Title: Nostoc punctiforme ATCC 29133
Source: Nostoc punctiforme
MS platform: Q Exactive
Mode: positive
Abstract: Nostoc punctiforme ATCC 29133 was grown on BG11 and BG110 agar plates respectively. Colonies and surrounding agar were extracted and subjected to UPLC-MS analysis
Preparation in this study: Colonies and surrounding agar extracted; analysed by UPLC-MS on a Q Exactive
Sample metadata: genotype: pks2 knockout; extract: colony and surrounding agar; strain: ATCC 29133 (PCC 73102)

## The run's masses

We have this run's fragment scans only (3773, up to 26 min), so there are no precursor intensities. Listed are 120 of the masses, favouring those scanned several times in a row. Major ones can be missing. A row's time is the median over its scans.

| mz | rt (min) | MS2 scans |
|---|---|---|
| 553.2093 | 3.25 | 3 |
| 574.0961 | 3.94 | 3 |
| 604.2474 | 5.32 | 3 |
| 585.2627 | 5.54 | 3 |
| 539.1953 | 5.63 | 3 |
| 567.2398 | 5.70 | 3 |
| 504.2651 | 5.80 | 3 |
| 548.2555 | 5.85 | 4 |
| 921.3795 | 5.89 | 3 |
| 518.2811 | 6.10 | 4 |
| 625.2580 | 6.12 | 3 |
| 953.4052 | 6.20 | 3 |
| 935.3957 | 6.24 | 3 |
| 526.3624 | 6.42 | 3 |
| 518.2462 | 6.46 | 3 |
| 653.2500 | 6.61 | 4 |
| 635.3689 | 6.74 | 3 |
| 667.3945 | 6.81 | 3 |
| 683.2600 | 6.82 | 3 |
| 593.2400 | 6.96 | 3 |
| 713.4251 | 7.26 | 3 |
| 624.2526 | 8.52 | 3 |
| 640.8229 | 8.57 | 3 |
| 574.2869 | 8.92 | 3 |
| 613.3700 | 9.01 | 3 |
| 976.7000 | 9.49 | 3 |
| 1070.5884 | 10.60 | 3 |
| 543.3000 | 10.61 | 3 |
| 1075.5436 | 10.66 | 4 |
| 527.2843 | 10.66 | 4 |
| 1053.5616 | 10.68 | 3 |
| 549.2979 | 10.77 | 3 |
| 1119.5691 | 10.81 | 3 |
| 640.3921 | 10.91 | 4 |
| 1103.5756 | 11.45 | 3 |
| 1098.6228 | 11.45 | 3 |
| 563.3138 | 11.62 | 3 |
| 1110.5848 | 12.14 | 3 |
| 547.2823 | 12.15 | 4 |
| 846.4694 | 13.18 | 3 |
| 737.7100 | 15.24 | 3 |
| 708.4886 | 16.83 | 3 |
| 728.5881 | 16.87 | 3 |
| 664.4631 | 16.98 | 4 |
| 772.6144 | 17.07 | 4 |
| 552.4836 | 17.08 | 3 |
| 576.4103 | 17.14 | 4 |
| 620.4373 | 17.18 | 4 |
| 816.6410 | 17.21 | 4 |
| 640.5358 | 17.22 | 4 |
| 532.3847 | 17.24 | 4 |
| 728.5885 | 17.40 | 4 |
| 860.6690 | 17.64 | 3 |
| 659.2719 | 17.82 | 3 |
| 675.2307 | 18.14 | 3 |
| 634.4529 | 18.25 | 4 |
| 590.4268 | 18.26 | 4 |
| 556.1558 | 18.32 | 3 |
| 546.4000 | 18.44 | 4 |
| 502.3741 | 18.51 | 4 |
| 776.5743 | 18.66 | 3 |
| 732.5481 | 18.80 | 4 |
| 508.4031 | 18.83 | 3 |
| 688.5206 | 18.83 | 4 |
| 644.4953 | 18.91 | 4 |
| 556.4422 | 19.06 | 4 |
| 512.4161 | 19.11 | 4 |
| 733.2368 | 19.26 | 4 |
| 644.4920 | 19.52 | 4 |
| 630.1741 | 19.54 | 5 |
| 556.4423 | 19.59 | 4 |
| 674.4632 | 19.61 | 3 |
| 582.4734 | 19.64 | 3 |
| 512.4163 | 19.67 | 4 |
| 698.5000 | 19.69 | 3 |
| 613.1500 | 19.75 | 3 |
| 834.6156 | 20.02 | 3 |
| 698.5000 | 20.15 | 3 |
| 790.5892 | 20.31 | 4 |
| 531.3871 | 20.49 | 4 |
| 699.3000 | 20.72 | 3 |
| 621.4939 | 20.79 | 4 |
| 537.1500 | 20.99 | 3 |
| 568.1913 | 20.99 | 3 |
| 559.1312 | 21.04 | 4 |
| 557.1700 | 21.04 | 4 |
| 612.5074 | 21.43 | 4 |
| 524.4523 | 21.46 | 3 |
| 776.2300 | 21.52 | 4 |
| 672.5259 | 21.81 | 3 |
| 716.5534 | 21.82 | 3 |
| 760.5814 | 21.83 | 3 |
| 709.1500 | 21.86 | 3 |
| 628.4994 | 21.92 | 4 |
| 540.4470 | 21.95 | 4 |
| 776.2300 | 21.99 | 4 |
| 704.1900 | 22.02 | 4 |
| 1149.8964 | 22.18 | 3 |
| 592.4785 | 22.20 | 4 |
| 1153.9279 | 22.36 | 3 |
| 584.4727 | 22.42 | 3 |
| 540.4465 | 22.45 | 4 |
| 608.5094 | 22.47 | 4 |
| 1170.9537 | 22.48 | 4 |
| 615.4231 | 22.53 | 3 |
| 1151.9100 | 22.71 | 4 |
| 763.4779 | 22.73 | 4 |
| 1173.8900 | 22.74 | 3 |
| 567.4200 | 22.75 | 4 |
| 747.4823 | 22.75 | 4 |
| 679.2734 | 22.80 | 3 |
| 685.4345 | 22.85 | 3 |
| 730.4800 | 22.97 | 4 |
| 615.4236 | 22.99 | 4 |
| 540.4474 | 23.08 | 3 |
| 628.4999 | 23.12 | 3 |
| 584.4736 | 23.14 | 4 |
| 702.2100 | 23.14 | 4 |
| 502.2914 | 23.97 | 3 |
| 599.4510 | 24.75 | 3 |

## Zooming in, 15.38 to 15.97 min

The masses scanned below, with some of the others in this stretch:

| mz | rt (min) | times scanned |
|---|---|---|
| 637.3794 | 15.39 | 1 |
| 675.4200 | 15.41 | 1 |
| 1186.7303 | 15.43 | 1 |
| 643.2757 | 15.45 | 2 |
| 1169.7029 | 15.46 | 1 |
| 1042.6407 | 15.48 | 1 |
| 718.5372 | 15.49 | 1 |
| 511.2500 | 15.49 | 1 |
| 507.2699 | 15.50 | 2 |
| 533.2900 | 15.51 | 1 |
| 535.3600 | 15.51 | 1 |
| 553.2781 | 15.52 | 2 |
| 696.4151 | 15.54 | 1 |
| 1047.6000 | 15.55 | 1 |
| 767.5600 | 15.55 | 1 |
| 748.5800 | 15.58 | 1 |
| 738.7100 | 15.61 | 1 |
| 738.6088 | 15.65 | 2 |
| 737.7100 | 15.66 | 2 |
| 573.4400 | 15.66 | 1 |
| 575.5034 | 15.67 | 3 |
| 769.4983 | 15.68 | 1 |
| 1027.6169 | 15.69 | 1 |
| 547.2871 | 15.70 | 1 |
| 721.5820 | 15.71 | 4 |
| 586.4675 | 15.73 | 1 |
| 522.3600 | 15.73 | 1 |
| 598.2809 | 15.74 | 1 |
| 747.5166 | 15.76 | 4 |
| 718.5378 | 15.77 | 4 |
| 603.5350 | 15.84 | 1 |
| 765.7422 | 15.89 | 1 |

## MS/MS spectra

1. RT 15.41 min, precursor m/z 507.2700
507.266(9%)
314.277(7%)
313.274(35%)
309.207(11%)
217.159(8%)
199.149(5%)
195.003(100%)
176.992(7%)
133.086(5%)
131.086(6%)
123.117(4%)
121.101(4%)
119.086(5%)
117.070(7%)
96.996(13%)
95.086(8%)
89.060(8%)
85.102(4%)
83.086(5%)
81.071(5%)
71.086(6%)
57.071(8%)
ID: Assigned product ions: 313.274 C19H37O3+, 195.003 C3H9NaO6P+. Likely the lipid LPG 16:0 (C22H45O9P, [M+Na]+). Estimated probability 0.75.

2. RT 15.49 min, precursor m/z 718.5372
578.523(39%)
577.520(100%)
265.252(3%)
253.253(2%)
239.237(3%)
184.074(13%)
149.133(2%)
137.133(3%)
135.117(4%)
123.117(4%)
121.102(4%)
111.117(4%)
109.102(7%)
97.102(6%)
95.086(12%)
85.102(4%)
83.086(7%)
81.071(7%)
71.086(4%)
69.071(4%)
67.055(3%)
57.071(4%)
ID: Fragment formulas: 577.520 C37H69O4+, 184.074 C5H15NO4P+, 95.086 C7H11+. The ion is C39H77NO8P+. Estimated probability 1.00. Likely class: Glycerophospholipids.

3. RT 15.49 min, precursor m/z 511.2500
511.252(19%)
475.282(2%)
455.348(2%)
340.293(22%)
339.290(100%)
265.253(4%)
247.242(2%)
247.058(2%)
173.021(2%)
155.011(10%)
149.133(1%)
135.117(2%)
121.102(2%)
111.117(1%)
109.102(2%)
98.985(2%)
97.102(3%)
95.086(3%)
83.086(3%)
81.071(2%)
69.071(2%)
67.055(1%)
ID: Ranked ion formulas (unconfirmed): C23H44O8PS+ 0.16.

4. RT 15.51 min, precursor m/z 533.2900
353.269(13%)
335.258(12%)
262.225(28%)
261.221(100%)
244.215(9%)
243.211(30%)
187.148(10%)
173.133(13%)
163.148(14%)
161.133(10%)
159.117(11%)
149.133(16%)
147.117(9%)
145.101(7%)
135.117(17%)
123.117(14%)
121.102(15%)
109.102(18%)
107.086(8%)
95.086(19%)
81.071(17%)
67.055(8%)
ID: Small ions: 149.133 C11H17+, 135.117 C10H15+, 109.102 C8H13+, 95.086 C7H11+, 81.071 C6H9+. Ranked ion formulas (unconfirmed): C25H45N2O8S+ 0.08.

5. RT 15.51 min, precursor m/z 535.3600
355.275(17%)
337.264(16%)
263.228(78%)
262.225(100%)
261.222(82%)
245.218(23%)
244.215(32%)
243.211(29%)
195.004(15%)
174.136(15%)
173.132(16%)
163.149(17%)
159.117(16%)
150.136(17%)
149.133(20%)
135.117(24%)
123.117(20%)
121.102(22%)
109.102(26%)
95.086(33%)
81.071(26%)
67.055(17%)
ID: Small ions: 135.117 C10H15+, 121.102 C9H13+, 109.102 C8H13+, 95.086 C7H11+, 81.071 C6H9+.

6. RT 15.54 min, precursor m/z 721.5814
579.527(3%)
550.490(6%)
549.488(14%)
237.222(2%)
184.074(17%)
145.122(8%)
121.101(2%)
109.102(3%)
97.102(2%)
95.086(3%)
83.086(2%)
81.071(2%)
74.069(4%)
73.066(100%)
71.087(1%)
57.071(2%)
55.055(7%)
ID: Small ions: 73.066 C4H9O+, 55.055 C4H7+. Ranked ion formulas (unconfirmed): C39H82N2O7P+ 0.17.

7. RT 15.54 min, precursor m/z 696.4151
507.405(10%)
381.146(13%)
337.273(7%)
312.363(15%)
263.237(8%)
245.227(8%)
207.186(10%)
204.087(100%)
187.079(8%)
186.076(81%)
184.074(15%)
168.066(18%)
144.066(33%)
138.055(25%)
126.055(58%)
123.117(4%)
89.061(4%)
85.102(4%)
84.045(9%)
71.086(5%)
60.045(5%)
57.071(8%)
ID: Small ions: 144.066 C6H10NO3+, 84.045 C4H6NO+, 57.071 C4H9+. Ranked ion formulas (unconfirmed): C33H62NO14+ 0.31.

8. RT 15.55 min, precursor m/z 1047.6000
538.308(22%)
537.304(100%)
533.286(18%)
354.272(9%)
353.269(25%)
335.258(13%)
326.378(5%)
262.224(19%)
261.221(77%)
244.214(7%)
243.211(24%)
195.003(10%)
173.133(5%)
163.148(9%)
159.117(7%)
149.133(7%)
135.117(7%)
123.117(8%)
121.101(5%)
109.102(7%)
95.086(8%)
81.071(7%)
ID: Small ions: 163.148 C12H19+, 149.133 C11H17+, 123.117 C9H15+, 109.102 C8H13+, 95.086 C7H11+.

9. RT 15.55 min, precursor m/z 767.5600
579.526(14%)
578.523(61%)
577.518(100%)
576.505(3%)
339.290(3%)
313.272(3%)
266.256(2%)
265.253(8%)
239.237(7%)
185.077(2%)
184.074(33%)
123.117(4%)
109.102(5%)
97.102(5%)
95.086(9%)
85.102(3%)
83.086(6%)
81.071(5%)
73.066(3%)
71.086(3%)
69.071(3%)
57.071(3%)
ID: Small ions: 109.102 C8H13+, 95.086 C7H11+, 83.086 C6H11+, 81.071 C6H9+.

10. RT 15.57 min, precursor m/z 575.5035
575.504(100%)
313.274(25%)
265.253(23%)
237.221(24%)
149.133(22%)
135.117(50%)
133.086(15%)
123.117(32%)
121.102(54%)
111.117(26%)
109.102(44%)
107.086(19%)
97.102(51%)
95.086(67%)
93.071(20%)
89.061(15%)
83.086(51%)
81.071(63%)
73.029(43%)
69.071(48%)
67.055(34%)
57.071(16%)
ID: Fragment formulas: 121.102 C9H13+, 95.086 C7H11+, 83.086 C6H11+, 81.071 C6H9+. The ion is C37H67O4+. Estimated probability 1.00. Likely class: Glycerolipids.

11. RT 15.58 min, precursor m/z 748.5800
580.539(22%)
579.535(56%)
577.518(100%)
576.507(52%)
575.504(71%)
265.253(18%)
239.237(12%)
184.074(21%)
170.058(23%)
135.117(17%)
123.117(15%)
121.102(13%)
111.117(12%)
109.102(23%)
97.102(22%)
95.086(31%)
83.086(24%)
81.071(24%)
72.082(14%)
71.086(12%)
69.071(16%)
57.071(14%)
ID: Small ions: 109.102 C8H13+, 97.102 C7H13+, 95.086 C7H11+, 83.086 C6H11+, 81.071 C6H9+.

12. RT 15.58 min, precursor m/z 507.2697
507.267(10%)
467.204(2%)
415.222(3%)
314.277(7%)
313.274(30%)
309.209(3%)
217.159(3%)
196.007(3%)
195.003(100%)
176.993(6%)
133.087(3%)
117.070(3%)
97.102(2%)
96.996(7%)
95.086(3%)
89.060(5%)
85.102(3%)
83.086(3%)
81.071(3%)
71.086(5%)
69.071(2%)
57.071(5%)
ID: Fragments: 313.274 C19H37O3+, 195.003 C3H9NaO6P+, 176.993 C3H7NaO5P+. Likely the lipid LPG 16:0 (C22H45O9P, [M+Na]+). Estimated probability 0.85.

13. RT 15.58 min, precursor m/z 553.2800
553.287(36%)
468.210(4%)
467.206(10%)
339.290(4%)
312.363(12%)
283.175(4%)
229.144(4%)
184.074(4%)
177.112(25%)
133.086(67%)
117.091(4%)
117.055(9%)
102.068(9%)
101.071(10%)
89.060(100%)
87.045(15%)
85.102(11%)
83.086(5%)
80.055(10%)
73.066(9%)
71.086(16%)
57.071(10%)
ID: Small ions: 89.060 C4H9O2+, 87.045 C4H7O2+, 85.102 C6H13+, 71.086 C5H11+, 57.071 C4H9+. Possible markers: 89.060 (polyethylene glycol unit). Ranked ion formulas (unconfirmed): C32H41O8+ 0.31.

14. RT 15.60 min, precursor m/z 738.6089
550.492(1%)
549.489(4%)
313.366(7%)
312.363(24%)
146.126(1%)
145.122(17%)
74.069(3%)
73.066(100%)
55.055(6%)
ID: Small ions: 73.066 C4H9O+, 55.055 C4H7+.

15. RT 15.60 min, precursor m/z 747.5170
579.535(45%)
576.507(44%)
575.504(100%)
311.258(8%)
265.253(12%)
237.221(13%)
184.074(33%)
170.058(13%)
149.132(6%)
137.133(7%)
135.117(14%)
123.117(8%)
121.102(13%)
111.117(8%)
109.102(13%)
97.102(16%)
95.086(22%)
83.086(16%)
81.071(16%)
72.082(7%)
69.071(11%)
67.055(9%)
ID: Small ions: 135.117 C10H15+, 97.102 C7H13+, 95.086 C7H11+, 83.086 C6H11+, 81.071 C6H9+. Ranked ion formulas (unconfirmed): C40H76O10P+ 0.39.

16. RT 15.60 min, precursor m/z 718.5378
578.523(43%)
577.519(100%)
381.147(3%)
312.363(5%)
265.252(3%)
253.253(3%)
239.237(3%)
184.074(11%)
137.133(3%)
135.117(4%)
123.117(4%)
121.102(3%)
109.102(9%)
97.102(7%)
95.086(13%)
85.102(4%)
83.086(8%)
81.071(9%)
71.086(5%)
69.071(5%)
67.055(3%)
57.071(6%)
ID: Assigned product ions: 577.519 C37H69O4+, 95.086 C7H11+. The ion is C39H77NO8P+. Estimated probability 1.00. Likely class: Glycerophospholipids.

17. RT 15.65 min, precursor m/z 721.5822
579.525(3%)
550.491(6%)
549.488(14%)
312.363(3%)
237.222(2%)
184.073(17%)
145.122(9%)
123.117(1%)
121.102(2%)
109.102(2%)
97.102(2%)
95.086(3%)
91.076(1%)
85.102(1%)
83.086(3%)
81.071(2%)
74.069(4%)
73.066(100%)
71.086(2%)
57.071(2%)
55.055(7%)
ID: Small ions: 73.066 C4H9O+, 55.055 C4H7+.

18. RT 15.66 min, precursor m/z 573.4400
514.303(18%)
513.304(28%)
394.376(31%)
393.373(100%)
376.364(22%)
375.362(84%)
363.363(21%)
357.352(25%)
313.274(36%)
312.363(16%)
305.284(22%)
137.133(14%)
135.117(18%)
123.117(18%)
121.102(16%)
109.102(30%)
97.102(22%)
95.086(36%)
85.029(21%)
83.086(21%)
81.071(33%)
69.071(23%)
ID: Small ions: 109.102 C8H13+, 97.102 C7H13+, 95.086 C7H11+, 81.071 C6H9+, 69.071 C5H9+.

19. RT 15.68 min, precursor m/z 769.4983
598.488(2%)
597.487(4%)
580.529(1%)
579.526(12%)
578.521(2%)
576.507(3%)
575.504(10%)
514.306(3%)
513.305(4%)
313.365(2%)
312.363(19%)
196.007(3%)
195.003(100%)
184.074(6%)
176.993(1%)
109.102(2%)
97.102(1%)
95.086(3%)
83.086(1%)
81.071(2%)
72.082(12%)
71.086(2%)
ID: Tentative composition C40H75NaO10P+.

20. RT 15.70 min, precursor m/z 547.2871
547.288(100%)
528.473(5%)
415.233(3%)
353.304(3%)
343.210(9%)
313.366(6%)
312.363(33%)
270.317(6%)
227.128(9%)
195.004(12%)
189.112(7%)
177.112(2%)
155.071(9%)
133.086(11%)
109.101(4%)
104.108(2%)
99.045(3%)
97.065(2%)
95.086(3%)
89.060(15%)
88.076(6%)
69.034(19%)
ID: Small ions: 109.101 C8H13+, 95.086 C7H11+, 89.060 C4H9O2+, 88.076 C4H10NO+, 69.034 C4H5O+. Possible markers: 89.060 (polyethylene glycol unit).

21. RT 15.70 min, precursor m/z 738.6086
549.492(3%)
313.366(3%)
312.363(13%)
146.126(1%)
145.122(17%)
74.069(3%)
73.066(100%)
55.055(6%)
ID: Small ions: 73.066 C4H9O+, 55.055 C4H7+.

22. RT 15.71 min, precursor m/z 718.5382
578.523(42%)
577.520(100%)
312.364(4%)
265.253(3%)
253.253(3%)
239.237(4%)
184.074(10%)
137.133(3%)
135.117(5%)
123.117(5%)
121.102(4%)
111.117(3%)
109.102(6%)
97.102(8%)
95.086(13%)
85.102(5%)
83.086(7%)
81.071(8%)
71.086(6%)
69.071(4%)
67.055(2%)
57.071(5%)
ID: Fragment formulas: 577.520 C37H69O4+, 184.074 C5H15NO4P+, 95.086 C7H11+. The ion is C39H77NO8P+. Estimated probability 1.00. Likely class: Glycerophospholipids.

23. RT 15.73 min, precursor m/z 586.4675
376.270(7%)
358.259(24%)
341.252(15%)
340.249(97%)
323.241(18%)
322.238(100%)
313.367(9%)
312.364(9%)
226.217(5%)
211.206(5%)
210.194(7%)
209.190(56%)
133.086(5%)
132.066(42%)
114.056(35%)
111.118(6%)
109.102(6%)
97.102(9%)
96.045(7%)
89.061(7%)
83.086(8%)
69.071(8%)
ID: Assigned ions: 340.249 C19H34NO4+, 322.238 C19H32NO3+. Likely formula C33H63NO7 ([M+H]+, ion C33H64NO7+). Estimated probability 0.98.

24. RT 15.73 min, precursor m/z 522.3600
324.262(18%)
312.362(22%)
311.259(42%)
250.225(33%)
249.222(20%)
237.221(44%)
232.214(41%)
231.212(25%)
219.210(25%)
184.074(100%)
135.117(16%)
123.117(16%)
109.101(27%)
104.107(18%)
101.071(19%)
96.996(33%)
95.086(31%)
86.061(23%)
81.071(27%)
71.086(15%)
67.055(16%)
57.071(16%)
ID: Small ions: 109.101 C8H13+, 101.071 C4H9N2O+, 95.086 C7H11+, 86.061 C4H8NO+, 81.071 C6H9+.

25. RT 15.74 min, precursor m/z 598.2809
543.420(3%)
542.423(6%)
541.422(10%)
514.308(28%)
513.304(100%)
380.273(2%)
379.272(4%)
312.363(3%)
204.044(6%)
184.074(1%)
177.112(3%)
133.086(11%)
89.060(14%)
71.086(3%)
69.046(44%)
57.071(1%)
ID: Small ions: 89.060 C4H9O2+, 69.046 C3H5N2+.

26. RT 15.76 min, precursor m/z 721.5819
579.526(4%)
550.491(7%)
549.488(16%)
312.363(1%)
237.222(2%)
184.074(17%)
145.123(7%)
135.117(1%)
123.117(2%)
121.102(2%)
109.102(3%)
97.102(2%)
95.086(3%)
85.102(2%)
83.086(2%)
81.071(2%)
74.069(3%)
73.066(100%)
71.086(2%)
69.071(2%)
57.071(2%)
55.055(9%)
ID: Small ions: 73.066 C4H9O+, 55.055 C4H7+.

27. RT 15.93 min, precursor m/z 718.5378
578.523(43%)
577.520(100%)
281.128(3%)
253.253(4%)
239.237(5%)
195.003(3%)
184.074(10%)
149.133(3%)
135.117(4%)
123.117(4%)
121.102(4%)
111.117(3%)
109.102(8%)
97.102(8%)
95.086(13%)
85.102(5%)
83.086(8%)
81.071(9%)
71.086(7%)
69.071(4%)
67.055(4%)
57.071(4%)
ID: Assigned product ions: 577.520 C37H69O4+, 184.074 C5H15NO4P+, 109.102 C8H13+, 97.102 C7H13+, 95.086 C7H11+, 81.071 C6H9+. The ion is C39H77NO8P+. Estimated probability 1.00. Likely class: Glycerophospholipids.

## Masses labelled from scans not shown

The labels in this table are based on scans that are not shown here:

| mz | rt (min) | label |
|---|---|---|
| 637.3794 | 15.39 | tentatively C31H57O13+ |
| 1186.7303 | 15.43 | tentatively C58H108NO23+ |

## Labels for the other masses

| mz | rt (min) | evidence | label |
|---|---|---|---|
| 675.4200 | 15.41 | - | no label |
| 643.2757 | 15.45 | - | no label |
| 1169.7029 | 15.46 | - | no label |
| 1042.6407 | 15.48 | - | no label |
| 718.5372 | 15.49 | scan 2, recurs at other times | C39H77NO8P+ (perhaps background, or a peak's tail) |
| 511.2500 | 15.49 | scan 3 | no label |
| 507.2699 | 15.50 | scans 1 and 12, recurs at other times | likely LPG 16:0, C22H45O9P [M+Na]+ (perhaps background, or a peak's tail) |
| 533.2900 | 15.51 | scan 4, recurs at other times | no label (perhaps background, or a peak's tail) |
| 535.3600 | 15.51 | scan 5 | no label |
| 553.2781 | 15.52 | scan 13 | no label |
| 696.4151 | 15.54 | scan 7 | no label |
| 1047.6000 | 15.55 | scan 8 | no label |
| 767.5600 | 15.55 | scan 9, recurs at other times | no label (perhaps background, or a peak's tail) |
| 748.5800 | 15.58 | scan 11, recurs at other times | no label (perhaps background, or a peak's tail) |
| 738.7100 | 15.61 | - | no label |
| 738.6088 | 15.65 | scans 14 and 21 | no label |
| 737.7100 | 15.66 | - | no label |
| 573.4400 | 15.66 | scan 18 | no label |
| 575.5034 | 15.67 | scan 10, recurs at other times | C37H67O4+ (perhaps background, or a peak's tail) |
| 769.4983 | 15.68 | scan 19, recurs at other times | tentatively C40H75NaO10P+ (perhaps background, or a peak's tail) |
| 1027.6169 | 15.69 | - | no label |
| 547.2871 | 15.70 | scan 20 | no label |
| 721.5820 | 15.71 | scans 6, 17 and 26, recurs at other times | no label (perhaps background, or a peak's tail) |
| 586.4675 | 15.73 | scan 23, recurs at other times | probably C33H63NO7 [M+H]+ (perhaps background, or a peak's tail) |
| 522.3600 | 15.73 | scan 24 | no label |
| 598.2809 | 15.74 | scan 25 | no label |
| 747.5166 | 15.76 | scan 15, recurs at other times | no label (perhaps background, or a peak's tail) |
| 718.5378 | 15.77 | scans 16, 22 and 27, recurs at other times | C39H77NO8P+ (perhaps background, or a peak's tail) |
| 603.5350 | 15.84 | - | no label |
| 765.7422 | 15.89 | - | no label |